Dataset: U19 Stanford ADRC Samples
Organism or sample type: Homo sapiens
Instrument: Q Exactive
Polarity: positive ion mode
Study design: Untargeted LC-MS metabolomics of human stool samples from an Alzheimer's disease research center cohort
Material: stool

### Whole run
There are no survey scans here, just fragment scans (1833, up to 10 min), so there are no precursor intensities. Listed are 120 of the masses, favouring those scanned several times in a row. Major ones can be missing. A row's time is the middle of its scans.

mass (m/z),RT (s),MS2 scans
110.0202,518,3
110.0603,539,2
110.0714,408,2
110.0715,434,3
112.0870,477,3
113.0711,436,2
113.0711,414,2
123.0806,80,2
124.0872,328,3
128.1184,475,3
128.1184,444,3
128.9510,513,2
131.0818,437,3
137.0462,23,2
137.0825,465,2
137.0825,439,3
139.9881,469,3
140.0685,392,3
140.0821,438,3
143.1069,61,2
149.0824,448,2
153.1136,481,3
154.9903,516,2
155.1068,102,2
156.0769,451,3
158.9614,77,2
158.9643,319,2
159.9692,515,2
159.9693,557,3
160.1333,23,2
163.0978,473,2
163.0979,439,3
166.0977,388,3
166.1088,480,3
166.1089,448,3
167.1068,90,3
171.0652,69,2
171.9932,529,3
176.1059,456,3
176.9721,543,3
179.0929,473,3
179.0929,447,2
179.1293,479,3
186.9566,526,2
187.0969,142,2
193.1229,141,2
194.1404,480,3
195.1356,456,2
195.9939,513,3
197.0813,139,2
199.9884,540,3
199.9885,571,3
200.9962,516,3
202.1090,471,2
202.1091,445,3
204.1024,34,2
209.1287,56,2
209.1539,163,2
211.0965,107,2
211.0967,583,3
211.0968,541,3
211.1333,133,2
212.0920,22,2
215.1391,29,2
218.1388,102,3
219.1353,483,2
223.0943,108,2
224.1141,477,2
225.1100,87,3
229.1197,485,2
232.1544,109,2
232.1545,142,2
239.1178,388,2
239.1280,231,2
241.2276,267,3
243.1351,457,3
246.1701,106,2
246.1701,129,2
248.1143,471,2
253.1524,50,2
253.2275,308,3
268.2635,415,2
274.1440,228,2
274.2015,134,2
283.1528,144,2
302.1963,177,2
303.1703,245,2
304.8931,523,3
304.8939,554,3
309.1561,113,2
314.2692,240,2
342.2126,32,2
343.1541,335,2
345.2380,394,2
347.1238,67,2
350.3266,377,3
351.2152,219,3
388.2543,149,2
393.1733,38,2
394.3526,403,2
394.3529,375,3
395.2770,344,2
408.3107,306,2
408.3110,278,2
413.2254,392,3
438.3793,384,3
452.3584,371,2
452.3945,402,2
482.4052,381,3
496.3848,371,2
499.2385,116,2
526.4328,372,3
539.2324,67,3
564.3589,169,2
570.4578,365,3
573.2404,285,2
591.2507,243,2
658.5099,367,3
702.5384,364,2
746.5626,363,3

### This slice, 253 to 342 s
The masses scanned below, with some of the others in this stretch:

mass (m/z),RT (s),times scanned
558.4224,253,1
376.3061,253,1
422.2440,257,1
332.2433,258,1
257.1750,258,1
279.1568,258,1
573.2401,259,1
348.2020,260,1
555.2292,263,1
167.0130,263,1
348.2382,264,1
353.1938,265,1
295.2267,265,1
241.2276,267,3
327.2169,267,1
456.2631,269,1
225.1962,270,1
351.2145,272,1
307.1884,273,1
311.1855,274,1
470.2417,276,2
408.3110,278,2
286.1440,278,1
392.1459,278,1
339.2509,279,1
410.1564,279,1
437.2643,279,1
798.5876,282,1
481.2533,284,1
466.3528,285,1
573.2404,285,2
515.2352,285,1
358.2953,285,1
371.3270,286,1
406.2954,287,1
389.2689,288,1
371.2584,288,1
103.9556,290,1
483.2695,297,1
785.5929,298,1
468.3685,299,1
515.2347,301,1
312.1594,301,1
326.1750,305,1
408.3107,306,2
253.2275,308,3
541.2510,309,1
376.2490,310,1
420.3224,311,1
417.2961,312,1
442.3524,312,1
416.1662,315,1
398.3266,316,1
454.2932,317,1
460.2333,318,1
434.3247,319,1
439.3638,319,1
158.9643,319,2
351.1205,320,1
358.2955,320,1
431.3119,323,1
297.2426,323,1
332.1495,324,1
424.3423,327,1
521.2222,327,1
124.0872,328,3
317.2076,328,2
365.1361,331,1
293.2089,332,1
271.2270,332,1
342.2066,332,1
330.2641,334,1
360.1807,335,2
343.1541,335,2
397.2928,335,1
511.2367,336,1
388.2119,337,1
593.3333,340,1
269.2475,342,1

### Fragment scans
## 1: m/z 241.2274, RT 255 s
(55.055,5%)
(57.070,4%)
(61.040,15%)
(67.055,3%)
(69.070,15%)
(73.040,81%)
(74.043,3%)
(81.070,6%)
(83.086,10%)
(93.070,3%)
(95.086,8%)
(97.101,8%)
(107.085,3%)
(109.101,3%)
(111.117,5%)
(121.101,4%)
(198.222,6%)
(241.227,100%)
Likely formula C14H28N2O ([M+H]+, ion C14H29N2O+). Estimated probability 0.87.
Peak formulas, by exact mass: 55.055: C4H7+ loss of C10H22N2O; 57.070: C4H9+ loss of C10H20N2O; 69.070: C5H9+ loss of C9H20N2O; 73.040: C2H5N2O+ loss of C12H24; 81.070: C6H9+ loss of C8H20N2O; 83.086: C6H11+ loss of C8H18N2O; 95.086: C7H11+ loss of C7H18N2O; 97.101: C7H13+ loss of C7H16N2O; 111.117: C8H15+ loss of C6H14N2O; 121.101: C9H13+; 198.222: C13H28N+ loss of HNCO; 241.227: C14H29N2O+ (precursor)
Candidates for C14H28N2O [M+H]+, with the chance of each: 4-undecylimidazolidin-2-one, CCCCCCCCCCCC1CNC(=O)N1: 0.08; 5,5-dipentyl-1,3-diazinan-2-one, CCCCCC1(CCCCC)CNC(=O)NC1: 0.07; 4,5,6-tri(propan-2-yl)-1,3-diazepan-2-one, CC(C)C1CNC(=O)NC(C(C)C)C1C(C)C: 0.04; CCCCCC1(CCCCC)CCNC(=O)N1 (in silico): 0.03; other: 0.78

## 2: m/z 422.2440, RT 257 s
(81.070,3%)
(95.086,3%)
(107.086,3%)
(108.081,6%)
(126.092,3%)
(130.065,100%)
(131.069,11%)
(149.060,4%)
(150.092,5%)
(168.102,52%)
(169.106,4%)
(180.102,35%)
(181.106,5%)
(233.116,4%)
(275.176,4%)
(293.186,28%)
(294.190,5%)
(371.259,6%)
Likely formula C25H31N3O3 ([M+H]+, ion C25H32N3O3+). Estimated probability 0.90.
Peak formulas, by exact mass: 108.081: C7H10N+; 130.065: C9H8N+; 149.060: C9H9O2+; 150.092: C9H12NO+; 168.102: C9H14NO2+; 180.102: C10H14NO2+; 275.176: C16H23N2O2+ loss of C9H9NO; 293.186: C16H25N2O3+ loss of C9H7N

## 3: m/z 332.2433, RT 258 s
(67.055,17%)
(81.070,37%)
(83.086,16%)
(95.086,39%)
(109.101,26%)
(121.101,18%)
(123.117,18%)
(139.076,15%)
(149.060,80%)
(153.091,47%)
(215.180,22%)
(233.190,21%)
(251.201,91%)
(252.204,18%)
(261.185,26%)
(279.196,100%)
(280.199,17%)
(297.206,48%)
[M+NH4]+ of C17H30O5; a weak lead is 5-oxoheptadecanedioic acid, O=C(O)CCCCCCCCCCCC(=O)CCCC(=O)O or something close to it. Estimated probability 0.52. Likely class: Fatty Acyls.
Peak formulas, by exact mass: 67.055: C5H7+; 81.070: C6H9+; 83.086: C6H11+; 95.086: C7H11+; 109.101: C8H13+; 121.101: C9H13+; 123.117: C9H15+; 139.076: C8H11O2+; 149.060: C9H9O2+; 153.091: C9H13O2+; 215.180: C16H23+; 233.190: C16H25O+; 251.201: C16H27O2+; 261.185: C17H25O2+; 279.196: C17H27O3+ loss of 2 H2O + NH3; 297.206: C17H29O4+ loss of H2O + NH3

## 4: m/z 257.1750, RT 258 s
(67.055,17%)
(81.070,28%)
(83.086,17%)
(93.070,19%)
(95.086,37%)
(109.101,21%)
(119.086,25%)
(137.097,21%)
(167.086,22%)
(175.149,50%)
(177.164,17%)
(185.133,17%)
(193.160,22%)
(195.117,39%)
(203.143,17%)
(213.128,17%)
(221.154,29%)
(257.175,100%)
Tentatively the lipid FA 14:2;O2 (C14H24O4, [M+H]+). Estimated probability 0.50.
Peak formulas, by exact mass: 67.055: C5H7+ loss of C9H18O4; 81.070: C6H9+ loss of C8H16O4; 83.086: C6H11+ loss of C8H14O4; 93.070: C7H9+ loss of C7H16O4; 95.086: C7H11+ loss of C7H14O4; 109.101: C8H13+ loss of C6H12O4; 119.086: C9H11+; 137.097: C9H13O+ loss of C5H12O3; 175.149: C13H19+; 177.164: C13H21+ loss of CH4O4; 185.133: C14H17+; 193.160: C13H21O+ loss of CH2O2 + H2O; 203.143: C14H19O+ loss of 3 H2O; 221.154: C14H21O2+ loss of 2 H2O; 257.175: C14H25O4+ (precursor)

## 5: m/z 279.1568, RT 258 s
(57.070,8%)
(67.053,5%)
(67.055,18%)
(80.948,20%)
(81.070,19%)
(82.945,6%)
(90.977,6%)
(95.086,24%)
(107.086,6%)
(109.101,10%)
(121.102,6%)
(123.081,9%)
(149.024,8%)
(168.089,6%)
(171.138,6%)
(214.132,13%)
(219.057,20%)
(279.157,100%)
Comes out with scan 4, and together they fit one molecule, C14H24O4, as [M+H]+ there and [M+Na]+ here. The ion is then C14H24NaO4+.
Peak formulas, by exact mass: 57.070: C4H9+; 67.055: C5H7+; 81.070: C6H9+ loss of C8H15NaO4; 95.086: C7H11+ loss of C7H13NaO4; 107.086: C8H11+ loss of C6H13NaO4; 109.101: C8H13+ loss of C6H11NaO4; 121.102: C9H13+ loss of C5H11NaO4; 123.081: C8H11O+ loss of C6H13NaO3; 171.138: C10H19O2+ loss of C4H5NaO2; 279.157: C14H24NaO4+ (precursor)

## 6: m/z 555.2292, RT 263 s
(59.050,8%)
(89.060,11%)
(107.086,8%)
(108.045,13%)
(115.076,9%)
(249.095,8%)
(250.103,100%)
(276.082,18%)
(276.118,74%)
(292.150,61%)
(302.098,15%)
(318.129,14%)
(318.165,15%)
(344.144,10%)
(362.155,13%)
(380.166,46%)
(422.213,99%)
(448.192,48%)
Ion formula C33H32FN2O5+; adduct and structure open. Estimated probability 0.98. Likely class: Pyrroles.
Peak formulas, by exact mass: 59.050: C3H7O+; 107.086: C8H11+; 108.045: C6H6NO+; 115.076: C6H11O2+; 250.103: C17H13FN+; 276.118: C19H15FN+; 292.150: C20H19FN+; 318.165: C22H21FN+

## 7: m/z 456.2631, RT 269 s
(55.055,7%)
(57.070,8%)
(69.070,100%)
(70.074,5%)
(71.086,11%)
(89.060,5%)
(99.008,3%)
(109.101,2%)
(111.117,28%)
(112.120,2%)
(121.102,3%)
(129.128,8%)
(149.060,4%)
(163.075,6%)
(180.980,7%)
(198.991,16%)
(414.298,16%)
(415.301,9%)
Likely formula C20H38O8S ([M+NH4]+, ion C20H42NO8S+). Estimated probability 0.95.
Peak formulas, by exact mass: 55.055: C4H7+; 57.070: C4H9+; 69.070: C5H9+; 71.086: C5H11+; 89.060: C4H9O2+; 111.117: C8H15+; 129.128: C8H17O+; 149.060: C9H9O2+; 163.075: C10H11O2+; 180.980: C4H5O6S+; 198.991: C4H7O7S+

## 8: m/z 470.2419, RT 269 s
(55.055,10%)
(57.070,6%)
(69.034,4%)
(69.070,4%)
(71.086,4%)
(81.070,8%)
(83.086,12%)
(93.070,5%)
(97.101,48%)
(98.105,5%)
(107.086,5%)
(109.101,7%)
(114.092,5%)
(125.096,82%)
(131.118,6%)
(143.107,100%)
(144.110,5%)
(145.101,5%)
Likely formula C20H36O9S ([M+NH4]+, ion C20H40NO9S+). Estimated probability 0.93. Likely class: Fatty Acyls.
Peak formulas, by exact mass: 55.055: C4H7+; 57.070: C4H9+; 69.034: C4H5O+; 69.070: C5H9+; 71.086: C5H11+; 81.070: C6H9+; 83.086: C6H11+; 93.070: C7H9+; 97.101: C7H13+; 107.086: C8H11+; 109.101: C8H13+; 125.096: C8H13O+; 143.107: C8H15O2+; 145.101: C11H13+

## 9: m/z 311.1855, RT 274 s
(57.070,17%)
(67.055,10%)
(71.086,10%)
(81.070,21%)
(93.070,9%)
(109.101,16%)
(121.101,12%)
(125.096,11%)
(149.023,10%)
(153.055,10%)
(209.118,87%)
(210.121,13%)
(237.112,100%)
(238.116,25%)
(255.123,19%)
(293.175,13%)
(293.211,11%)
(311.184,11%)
Ion formula probably C17H27O5+. Estimated probability 0.89.
Peak formulas, by exact mass: 57.070: C4H9+; 67.055: C5H7+; 71.086: C5H11+; 81.070: C6H9+; 93.070: C7H9+; 109.101: C8H13+; 121.101: C9H13+ loss of C8H14O5; 125.096: C8H13O+ loss of C9H14O4; 149.023: C8H5O3+; 153.055: C8H9O3+ loss of C9H18O2; 209.118: C12H17O3+ loss of C5H10O2; 237.112: C13H17O4+ loss of C4H10O; 255.123: C13H19O5+ loss of C4H8; 293.175: C17H25O4+ loss of H2O; 311.184: C17H27O5+ (precursor)

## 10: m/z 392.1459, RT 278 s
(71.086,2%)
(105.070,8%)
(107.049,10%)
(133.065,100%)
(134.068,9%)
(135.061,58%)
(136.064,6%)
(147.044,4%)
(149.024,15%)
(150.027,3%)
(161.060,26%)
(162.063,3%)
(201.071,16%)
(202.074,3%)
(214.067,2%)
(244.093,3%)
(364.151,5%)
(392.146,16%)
Level 2: Ezetimibe | C24H21F2NO3 | [M+H-H2O]+ | O=C1C(CCC(O)c2ccc(F)cc2)C(c2ccc(O)cc2)N1c1ccc(F)cc1.
Peak formulas, by exact mass: 105.070: C8H9+; 107.049: C7H7O+; 133.065: C9H9O+; 135.061: C9H8F+; 147.044: C9H7O2+; 161.060: C10H9O2+; 201.071: C13H10FO+ loss of C11H10FNO; 244.093: C15H12F2N+ loss of C9H8O2; 364.151: C23H20F2NO+ loss of CO; 392.146: C24H20F2NO2+ (precursor)

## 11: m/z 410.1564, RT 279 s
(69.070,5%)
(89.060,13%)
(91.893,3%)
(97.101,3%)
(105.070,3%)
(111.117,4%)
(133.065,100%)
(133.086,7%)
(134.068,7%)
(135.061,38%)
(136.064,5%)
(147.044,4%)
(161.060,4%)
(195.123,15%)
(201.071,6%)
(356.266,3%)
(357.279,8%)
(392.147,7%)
Appears at about the same time as scan 10, and the two masses fit one molecule, C24H21F2NO3, as [M+H-H2O]+ there and [M+H]+ here. C24H21F2NO3, [M+H]+: Ezetimibe or an isomer (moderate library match). Fc1ccc(C(O)CCC2C(=O)N(c3ccc(F)cc3)C2c2ccc(O)cc2)cc1.
Peak formulas, by exact mass: 105.070: C8H9+; 133.065: C9H9O+; 135.061: C9H8F+; 147.044: C9H7O2+; 161.060: C10H9O2+; 201.071: C13H10FO+; 392.147: C24H20F2NO2+ loss of H2O

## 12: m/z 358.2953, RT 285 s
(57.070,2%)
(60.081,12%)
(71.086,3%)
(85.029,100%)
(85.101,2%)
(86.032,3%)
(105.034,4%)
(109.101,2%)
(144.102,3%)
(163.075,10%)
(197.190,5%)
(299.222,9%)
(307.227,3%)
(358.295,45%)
Fragments are those of a acylcarnitine. Mass fits CAR 13:0, C20H39NO4, as [M+H]+. Branching and the place of the chain on the backbone are not determined.
Peak formulas, by exact mass: 60.081: C3H10N+; 85.029: C4H5O2+; 105.034: C7H5O+; 163.075: C10H11O2+; 197.190: C13H25O+ loss of C7H15NO3; 299.222: C17H31O4+ loss of C3H9N; 358.295: C20H40NO4+ (precursor)

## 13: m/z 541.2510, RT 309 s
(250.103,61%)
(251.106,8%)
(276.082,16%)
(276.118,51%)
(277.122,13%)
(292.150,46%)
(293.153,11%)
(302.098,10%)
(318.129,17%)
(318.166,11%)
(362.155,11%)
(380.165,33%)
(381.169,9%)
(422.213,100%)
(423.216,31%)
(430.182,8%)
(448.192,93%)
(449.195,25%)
Ion formula C33H34FN2O4+; adduct and structure open. Estimated probability 1.00. Likely class: Pyrroles.
Peak formulas, by exact mass: 250.103: C17H13FN+; 276.082: C18H11FNO+; 276.118: C19H15FN+; 292.150: C20H19FN+; 318.166: C22H21FN+

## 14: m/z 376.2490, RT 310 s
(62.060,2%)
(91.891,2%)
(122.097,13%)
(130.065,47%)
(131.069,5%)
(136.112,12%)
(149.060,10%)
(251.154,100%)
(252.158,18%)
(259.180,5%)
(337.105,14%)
Ion formula probably C22H34NO4+. A better scan would help confirm this. Some main peaks are unassigned, so the spectrum may be mixed.

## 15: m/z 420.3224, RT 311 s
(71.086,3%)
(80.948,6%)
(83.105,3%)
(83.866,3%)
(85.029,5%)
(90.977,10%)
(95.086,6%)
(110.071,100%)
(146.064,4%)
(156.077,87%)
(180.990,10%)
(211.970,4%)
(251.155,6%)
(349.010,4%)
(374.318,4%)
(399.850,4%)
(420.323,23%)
Tentatively the lipid FA 18:1 amide of histidine (C24H41N3O3, [M+H]+). Estimated probability 0.52.
Peak formulas, by exact mass: 85.029: C4H5O2+; 95.086: C7H11+; 110.071: C5H8N3+; 156.077: C6H10N3O2+; 374.318: C23H40N3O+ loss of CH2O2; 420.323: C24H42N3O3+ (precursor)

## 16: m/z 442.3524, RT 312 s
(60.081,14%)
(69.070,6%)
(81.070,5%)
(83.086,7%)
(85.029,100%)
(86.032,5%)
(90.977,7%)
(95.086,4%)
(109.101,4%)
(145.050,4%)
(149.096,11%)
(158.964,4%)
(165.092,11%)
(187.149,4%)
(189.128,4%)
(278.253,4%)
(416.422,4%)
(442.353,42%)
Level 3: CAR 18:1;O | C25H47NO5 | [M+H]+. Only the carbons, unsaturation and extra oxygens of the chain are known.
Peak formulas, by exact mass: 60.081: C3H10N+; 69.070: C5H9+; 81.070: C6H9+; 83.086: C6H11+; 85.029: C4H5O2+; 145.050: C6H9O4+; 149.096: C10H13O+; 165.092: C10H13O2+; 442.353: C25H48NO5+ (precursor)

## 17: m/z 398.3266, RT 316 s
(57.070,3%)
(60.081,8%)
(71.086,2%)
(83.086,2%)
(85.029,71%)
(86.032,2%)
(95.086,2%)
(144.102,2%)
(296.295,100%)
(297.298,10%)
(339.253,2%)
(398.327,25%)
CAR 16:1, C23H43NO4, [M+H]+; acylcarnitine by its class-specific fragments.
Peak formulas, by exact mass: 60.081: C3H10N+; 85.029: C4H5O2+; 296.295: C19H38NO+ loss of C4H6O3; 398.327: C23H44NO4+ (precursor)

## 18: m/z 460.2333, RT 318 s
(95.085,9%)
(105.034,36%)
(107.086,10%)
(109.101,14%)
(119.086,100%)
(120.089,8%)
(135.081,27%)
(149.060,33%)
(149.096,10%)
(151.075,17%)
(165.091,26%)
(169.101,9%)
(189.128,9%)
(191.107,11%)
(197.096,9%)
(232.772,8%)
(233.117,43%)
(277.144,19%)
Likely formula C25H30O7 ([M+NH4]+, ion C25H34NO7+). Estimated probability 0.91.
Peak formulas, by exact mass: 95.085: C7H11+; 105.034: C7H5O+; 107.086: C8H11+; 109.101: C8H13+; 119.086: C9H11+; 135.081: C9H11O+; 149.060: C9H9O2+; 149.096: C10H13O+; 151.075: C9H11O2+; 165.091: C10H13O2+; 169.101: C13H13+; 189.128: C13H17O+; 191.107: C12H15O2+; 197.096: C14H13O+; 233.117: C14H17O3+; 277.144: C16H21O4+ loss of C9H13NO3

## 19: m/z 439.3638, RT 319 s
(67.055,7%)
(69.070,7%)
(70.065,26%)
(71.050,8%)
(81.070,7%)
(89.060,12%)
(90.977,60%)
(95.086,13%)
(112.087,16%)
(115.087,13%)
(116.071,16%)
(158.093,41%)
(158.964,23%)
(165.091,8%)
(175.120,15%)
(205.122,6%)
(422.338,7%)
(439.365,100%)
Likely formula C24H46N4O3 ([M+H]+, ion C24H47N4O3+). Estimated probability 0.94.
Peak formulas, by exact mass: 67.055: C5H7+; 69.070: C5H9+; 70.065: C4H8N+; 71.050: C4H7O+; 81.070: C6H9+; 95.086: C7H11+; 112.087: C5H10N3+; 115.087: C5H11N2O+; 116.071: C5H10NO2+; 158.093: C6H12N3O2+; 165.091: C10H13O2+; 175.120: C6H15N4O2+; 205.122: C13H17O2+; 422.338: C24H44N3O3+ loss of NH3; 439.365: C24H47N4O3+ (precursor)

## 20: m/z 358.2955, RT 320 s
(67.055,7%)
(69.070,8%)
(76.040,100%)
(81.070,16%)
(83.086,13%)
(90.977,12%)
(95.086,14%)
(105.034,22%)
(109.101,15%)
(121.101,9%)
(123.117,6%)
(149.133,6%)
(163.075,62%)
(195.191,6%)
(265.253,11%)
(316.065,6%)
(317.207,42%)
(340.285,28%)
Ion formula C20H40NO4+; adduct and structure open. Estimated probability 1.00. Likely class: Carboxylic acids and derivatives.
Peak formulas, by exact mass: 67.055: C5H7+; 69.070: C5H9+; 76.040: C2H6NO2+; 81.070: C6H9+; 83.086: C6H11+; 95.086: C7H11+; 105.034: C7H5O+; 109.101: C8H13+; 121.101: C9H13+; 123.117: C9H15+; 149.133: C11H17+; 163.075: C10H11O2+; 265.253: C18H33O+ loss of C2H7NO3; 340.285: C20H38NO3+ loss of H2O

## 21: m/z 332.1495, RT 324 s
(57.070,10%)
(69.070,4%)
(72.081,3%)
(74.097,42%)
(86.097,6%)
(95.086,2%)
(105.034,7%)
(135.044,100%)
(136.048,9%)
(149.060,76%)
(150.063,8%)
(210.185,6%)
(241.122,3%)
Ion formula probably C18H22NO5+. Estimated probability 0.67.
Peak formulas, by exact mass: 57.070: C4H9+; 105.034: C7H5O+; 135.044: C8H7O2+ loss of C10H15NO3; 149.060: C9H9O2+ loss of C9H13NO3

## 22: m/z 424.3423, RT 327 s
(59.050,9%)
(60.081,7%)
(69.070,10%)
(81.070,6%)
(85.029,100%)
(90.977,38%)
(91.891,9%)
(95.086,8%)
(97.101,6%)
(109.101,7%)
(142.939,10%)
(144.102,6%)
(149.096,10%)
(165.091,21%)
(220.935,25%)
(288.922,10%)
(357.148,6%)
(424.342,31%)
Ion formula C25H46NO4+; adduct and structure open. Estimated probability 0.99. Likely class: Fatty Acyls.
Peak formulas, by exact mass: 59.050: C3H7O+; 60.081: C3H10N+; 69.070: C5H9+; 81.070: C6H9+; 85.029: C4H5O2+; 95.086: C7H11+; 97.101: C7H13+; 109.101: C8H13+; 144.102: C7H14NO2+; 149.096: C10H13O+; 165.091: C10H13O2+; 424.342: C25H46NO4+ (precursor)

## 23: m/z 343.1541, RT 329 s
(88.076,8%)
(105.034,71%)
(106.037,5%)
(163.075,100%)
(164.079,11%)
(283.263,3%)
Tentatively Di(propylene glycol) dibenzoate, CC(COCC(C)OC(=O)c1ccccc1)OC(=O)c1ccccc1 (C20H22O5, [M+H]+). Estimated probability 0.61. Likely class: Benzene and substituted derivatives.
Peak formulas, by exact mass: 105.034: C7H5O+; 163.075: C10H11O2+ loss of C10H12O3
Candidates for C20H22O5 [M+H]+, with the chance of each: Di(propylene glycol) dibenzoate, CC(COCC(C)OC(=O)c1ccccc1)OC(=O)c1ccccc1: 0.61; 2-(2-benzoyloxypropoxy)propyl benzoate, CC(COC(=O)c1ccccc1)OCC(C)OC(=O)c1ccccc1: 0.11; 3-(3-benzoyloxypropoxy)propyl benzoate, O=C(OCCCOCCCOC(=O)c1ccccc1)c1ccccc1: 0.10; 2-(1-benzoyloxypropan-2-yloxy)propyl benzoate, CC(COC(=O)c1ccccc1)OC(C)COC(=O)c1ccccc1: 0.09; other: 0.09

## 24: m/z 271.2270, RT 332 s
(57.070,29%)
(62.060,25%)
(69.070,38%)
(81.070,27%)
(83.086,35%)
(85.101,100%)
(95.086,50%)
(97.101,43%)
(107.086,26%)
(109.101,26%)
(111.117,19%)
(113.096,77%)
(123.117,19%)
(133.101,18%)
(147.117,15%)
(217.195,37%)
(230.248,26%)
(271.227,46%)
Likely formula C16H30O3 ([M+H]+, ion C16H31O3+). Estimated probability 0.94.
Peak formulas, by exact mass: 57.070: C4H9+; 69.070: C5H9+; 81.070: C6H9+ loss of C10H22O3; 83.086: C6H11+ loss of C10H20O3; 85.101: C6H13+ loss of C10H18O3; 95.086: C7H11+ loss of C9H20O3; 97.101: C7H13+ loss of C9H18O3; 107.086: C8H11+; 109.101: C8H13+ loss of C8H18O3; 111.117: C8H15+ loss of C8H16O3; 113.096: C7H13O+ loss of C9H18O2; 123.117: C9H15+ loss of C7H16O3; 133.101: C10H13+; 147.117: C11H15+; 217.195: C16H25+ loss of 3 H2O; 271.227: C16H31O3+ (precursor)

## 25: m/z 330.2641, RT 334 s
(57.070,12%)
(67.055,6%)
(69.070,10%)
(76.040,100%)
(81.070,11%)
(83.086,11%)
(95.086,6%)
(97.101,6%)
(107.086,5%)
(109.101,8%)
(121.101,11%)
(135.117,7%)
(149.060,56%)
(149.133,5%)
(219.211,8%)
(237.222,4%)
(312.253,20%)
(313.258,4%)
Likely formula C18H35NO4 ([M+H]+, ion C18H36NO4+). Estimated probability 0.98.
Peak formulas, by exact mass: 57.070: C4H9+; 67.055: C5H7+; 69.070: C5H9+; 76.040: C2H6NO2+; 81.070: C6H9+; 83.086: C6H11+; 95.086: C7H11+; 97.101: C7H13+; 107.086: C8H11+; 109.101: C8H13+; 121.101: C9H13+; 135.117: C10H15+; 149.060: C9H9O2+; 149.133: C11H17+; 219.211: C16H27+; 312.253: C18H34NO3+ loss of H2O
Candidates for C18H35NO4 [M+H]+, with the chance of each: 3-hydroxyhexadecanoyl glycine, CCCCCCCCCCCCCC(O)CC(=O)NCC(=O)O: 0.28; other: 0.72

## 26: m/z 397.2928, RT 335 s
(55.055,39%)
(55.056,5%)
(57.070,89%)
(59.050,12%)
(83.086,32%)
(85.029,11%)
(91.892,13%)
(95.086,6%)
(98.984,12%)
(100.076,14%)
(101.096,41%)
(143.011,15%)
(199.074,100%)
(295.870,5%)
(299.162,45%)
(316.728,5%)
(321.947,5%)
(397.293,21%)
By mass alone: 101.096 C6H13O+, 100.076 C5H10NO+, 95.086 C7H11+, 85.029 C4H5O2+, 83.086 C6H11+, 59.050 C3H7O+, 57.070 C4H9+, 55.055 C4H7+. Formula: undetermined. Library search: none.

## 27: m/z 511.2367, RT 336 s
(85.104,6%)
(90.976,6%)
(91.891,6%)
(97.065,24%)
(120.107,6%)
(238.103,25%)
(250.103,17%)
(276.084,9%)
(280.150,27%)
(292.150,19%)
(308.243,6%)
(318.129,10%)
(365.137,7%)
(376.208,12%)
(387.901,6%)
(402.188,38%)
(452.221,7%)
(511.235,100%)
By mass alone: 97.065 C6H9O+. Formula: undetermined. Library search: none.

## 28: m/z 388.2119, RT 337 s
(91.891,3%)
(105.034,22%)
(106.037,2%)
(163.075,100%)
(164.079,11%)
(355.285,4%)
Ion formula probably C22H30NO5+. Estimated probability 0.90.
Peak formulas, by exact mass: 105.034: C7H5O+; 163.075: C10H11O2+

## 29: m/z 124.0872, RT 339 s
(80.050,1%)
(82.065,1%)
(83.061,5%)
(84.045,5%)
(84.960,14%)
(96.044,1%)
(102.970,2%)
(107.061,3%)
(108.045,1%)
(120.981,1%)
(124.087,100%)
Ion formula probably C6H10N3+. The call may need more than this one scan.

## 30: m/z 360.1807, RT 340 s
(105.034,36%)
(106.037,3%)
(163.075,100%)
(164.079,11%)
Elutes with scan 23, and the two masses fit one molecule, C20H22O5, as [M+H]+ there and [M+NH4]+ here. Tentatively Di(propylene glycol) dibenzoate, CC(COCC(C)OC(=O)c1ccccc1)OC(=O)c1ccccc1 (C20H22O5, [M+NH4]+). Estimated probability 0.63.
Peak formulas, by exact mass: 105.034: C7H5O+; 163.075: C10H11O2+ loss of C10H15NO3
Candidates for C20H22O5 [M+NH4]+, with the chance of each: Di(propylene glycol) dibenzoate, CC(COCC(C)OC(=O)c1ccccc1)OC(=O)c1ccccc1: 0.63; 2-(2-benzoyloxypropoxy)propyl benzoate, CC(COC(=O)c1ccccc1)OCC(C)OC(=O)c1ccccc1: 0.14; 2-(1-benzoyloxypropan-2-yloxy)propyl benzoate, CC(COC(=O)c1ccccc1)OC(C)COC(=O)c1ccccc1: 0.06; 3-(3-benzoyloxypropoxy)propyl benzoate, O=C(OCCCOCCCOC(=O)c1ccccc1)c1ccccc1: 0.04; other: 0.13

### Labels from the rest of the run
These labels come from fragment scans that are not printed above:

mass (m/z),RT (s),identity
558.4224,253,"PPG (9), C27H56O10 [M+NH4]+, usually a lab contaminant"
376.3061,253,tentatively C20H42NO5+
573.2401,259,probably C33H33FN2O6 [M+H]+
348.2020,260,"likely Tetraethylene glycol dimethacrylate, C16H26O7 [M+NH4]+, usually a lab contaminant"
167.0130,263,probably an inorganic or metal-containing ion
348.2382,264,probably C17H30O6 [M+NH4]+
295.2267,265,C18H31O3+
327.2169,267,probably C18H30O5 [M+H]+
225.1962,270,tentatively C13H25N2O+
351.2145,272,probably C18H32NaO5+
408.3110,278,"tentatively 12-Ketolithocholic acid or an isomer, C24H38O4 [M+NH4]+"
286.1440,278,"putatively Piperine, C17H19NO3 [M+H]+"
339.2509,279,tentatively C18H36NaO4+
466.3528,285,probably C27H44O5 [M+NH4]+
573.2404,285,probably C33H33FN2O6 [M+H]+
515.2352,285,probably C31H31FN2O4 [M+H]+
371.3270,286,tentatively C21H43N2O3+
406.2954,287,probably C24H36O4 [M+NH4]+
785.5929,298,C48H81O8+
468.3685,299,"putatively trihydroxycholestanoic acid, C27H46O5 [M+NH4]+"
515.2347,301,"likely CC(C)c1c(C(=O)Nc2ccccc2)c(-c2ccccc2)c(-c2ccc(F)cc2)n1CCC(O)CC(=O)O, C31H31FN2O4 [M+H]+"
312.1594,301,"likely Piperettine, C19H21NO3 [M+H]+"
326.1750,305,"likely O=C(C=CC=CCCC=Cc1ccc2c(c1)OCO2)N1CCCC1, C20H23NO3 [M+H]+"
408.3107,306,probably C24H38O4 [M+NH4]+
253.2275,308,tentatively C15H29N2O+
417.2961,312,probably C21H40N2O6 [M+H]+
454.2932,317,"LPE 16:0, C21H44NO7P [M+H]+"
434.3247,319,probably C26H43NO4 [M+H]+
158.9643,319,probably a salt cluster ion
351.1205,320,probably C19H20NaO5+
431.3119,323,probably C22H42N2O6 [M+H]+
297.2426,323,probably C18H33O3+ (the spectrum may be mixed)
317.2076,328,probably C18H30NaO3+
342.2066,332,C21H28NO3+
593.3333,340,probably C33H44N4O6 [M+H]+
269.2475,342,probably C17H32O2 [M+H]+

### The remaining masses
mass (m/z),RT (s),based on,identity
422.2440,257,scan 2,probably C25H31N3O3 [M+H]+
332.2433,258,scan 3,"tentatively 5-oxoheptadecanedioic acid or an isomer, C17H30O5 [M+NH4]+"
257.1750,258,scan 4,"tentatively FA 14:2;O2, C14H24O4 [M+H]+"
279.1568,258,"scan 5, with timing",probably [M+Na]+ of the molecule that gives 257.1750 (tentatively FA 14:2;O2)
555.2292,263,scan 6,C33H32FN2O5+
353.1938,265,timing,probably [M+Na]+ of the molecule that gives 348.2382 (C17H30O6)
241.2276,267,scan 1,probably C14H28N2O [M+H]+
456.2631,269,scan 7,probably C20H38O8S [M+NH4]+
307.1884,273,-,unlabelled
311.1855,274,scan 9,tentatively C17H27O5+
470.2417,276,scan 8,probably C20H36O9S [M+NH4]+
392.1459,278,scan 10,"putatively Ezetimibe, C24H21F2NO3 [M+H-H2O]+"
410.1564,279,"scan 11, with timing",probably [M+H]+ of the molecule that gives 392.1459 (putatively Ezetimibe)
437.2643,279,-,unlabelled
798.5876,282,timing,probably [2M+NH4]+ of the molecule that gives 408.3110 (tentatively 12-Ketolithocholic acid or an isomer)
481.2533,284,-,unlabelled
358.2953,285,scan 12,"CAR 13:0, C20H39NO4 [M+H]+"
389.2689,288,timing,probably [M+H]+ of the molecule that gives 406.2954 (C24H36O4)
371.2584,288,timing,probably [M+H-H2O]+ of the molecule that gives 406.2954 (C24H36O4)
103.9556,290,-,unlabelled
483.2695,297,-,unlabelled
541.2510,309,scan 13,C33H34FN2O4+
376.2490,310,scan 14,tentatively C22H34NO4+ (the spectrum may be mixed)
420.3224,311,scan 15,"tentatively FA 18:1 amide of histidine, C24H41N3O3 [M+H]+"
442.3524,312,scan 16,"CAR 18:1;O, C25H47NO5 [M+H]+"
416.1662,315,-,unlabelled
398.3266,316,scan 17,"CAR 16:1, C23H43NO4 [M+H]+"
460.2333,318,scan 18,probably C25H30O7 [M+NH4]+
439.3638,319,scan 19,probably C24H46N4O3 [M+H]+
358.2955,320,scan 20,C20H40NO4+
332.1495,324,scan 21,tentatively C18H22NO5+
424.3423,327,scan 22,C25H46NO4+
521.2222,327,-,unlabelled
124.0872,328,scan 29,tentatively C6H10N3+
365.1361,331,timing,"probably [M+Na]+ of the molecule that gives 343.1541 (tentatively Di(propylene glycol) dibenzoate), usually a lab contaminant"
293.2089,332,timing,probably [M+Na]+ of the molecule that gives 271.2270 (C16H30O3)
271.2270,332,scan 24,probably C16H30O3 [M+H]+
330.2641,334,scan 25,probably C18H35NO4 [M+H]+
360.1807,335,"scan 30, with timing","probably [M+NH4]+ of the molecule that gives 343.1541 (tentatively Di(propylene glycol) dibenzoate), usually a lab contaminant"
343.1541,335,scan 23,"tentatively Di(propylene glycol) dibenzoate, C20H22O5 [M+H]+, usually a lab contaminant"
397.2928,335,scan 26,unlabelled
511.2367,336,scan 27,unlabelled
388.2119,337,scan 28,tentatively C22H30NO5+

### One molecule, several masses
- At 258 s, 2 masses probably come from one molecule, tentatively FA 14:2;O2 (C14H24O4): 257.1750 [M+H]+ and 279.1568 [M+Na]+.
- At 264 s, 2 masses probably come from one molecule, C17H30O6: 348.2382 [M+NH4]+ and 353.1938 [M+Na]+.
- At 278 s, 2 masses probably come from one molecule, tentatively 12-Ketolithocholic acid or an isomer (C24H38O4): 408.3110 [M+NH4]+ and 798.5876 [2M+NH4]+.
- At 278 s, 2 masses probably come from one molecule, putatively Ezetimibe (C24H21F2NO3): 392.1459 [M+H-H2O]+ and 410.1564 [M+H]+.
- At 287 s, 3 masses probably come from one molecule, C24H36O4: 406.2954 [M+NH4]+, 389.2689 [M+H]+ and 371.2584 [M+H-H2O]+.
- At 332 s, 2 masses probably come from one molecule, C16H30O3: 271.2270 [M+H]+ and 293.2089 [M+Na]+.
- At 335 s, 3 masses probably come from one molecule, tentatively Di(propylene glycol) dibenzoate (C20H22O5), usually a lab contaminant: 343.1541 [M+H]+, 365.1361 [M+Na]+ and 360.1807 [M+NH4]+.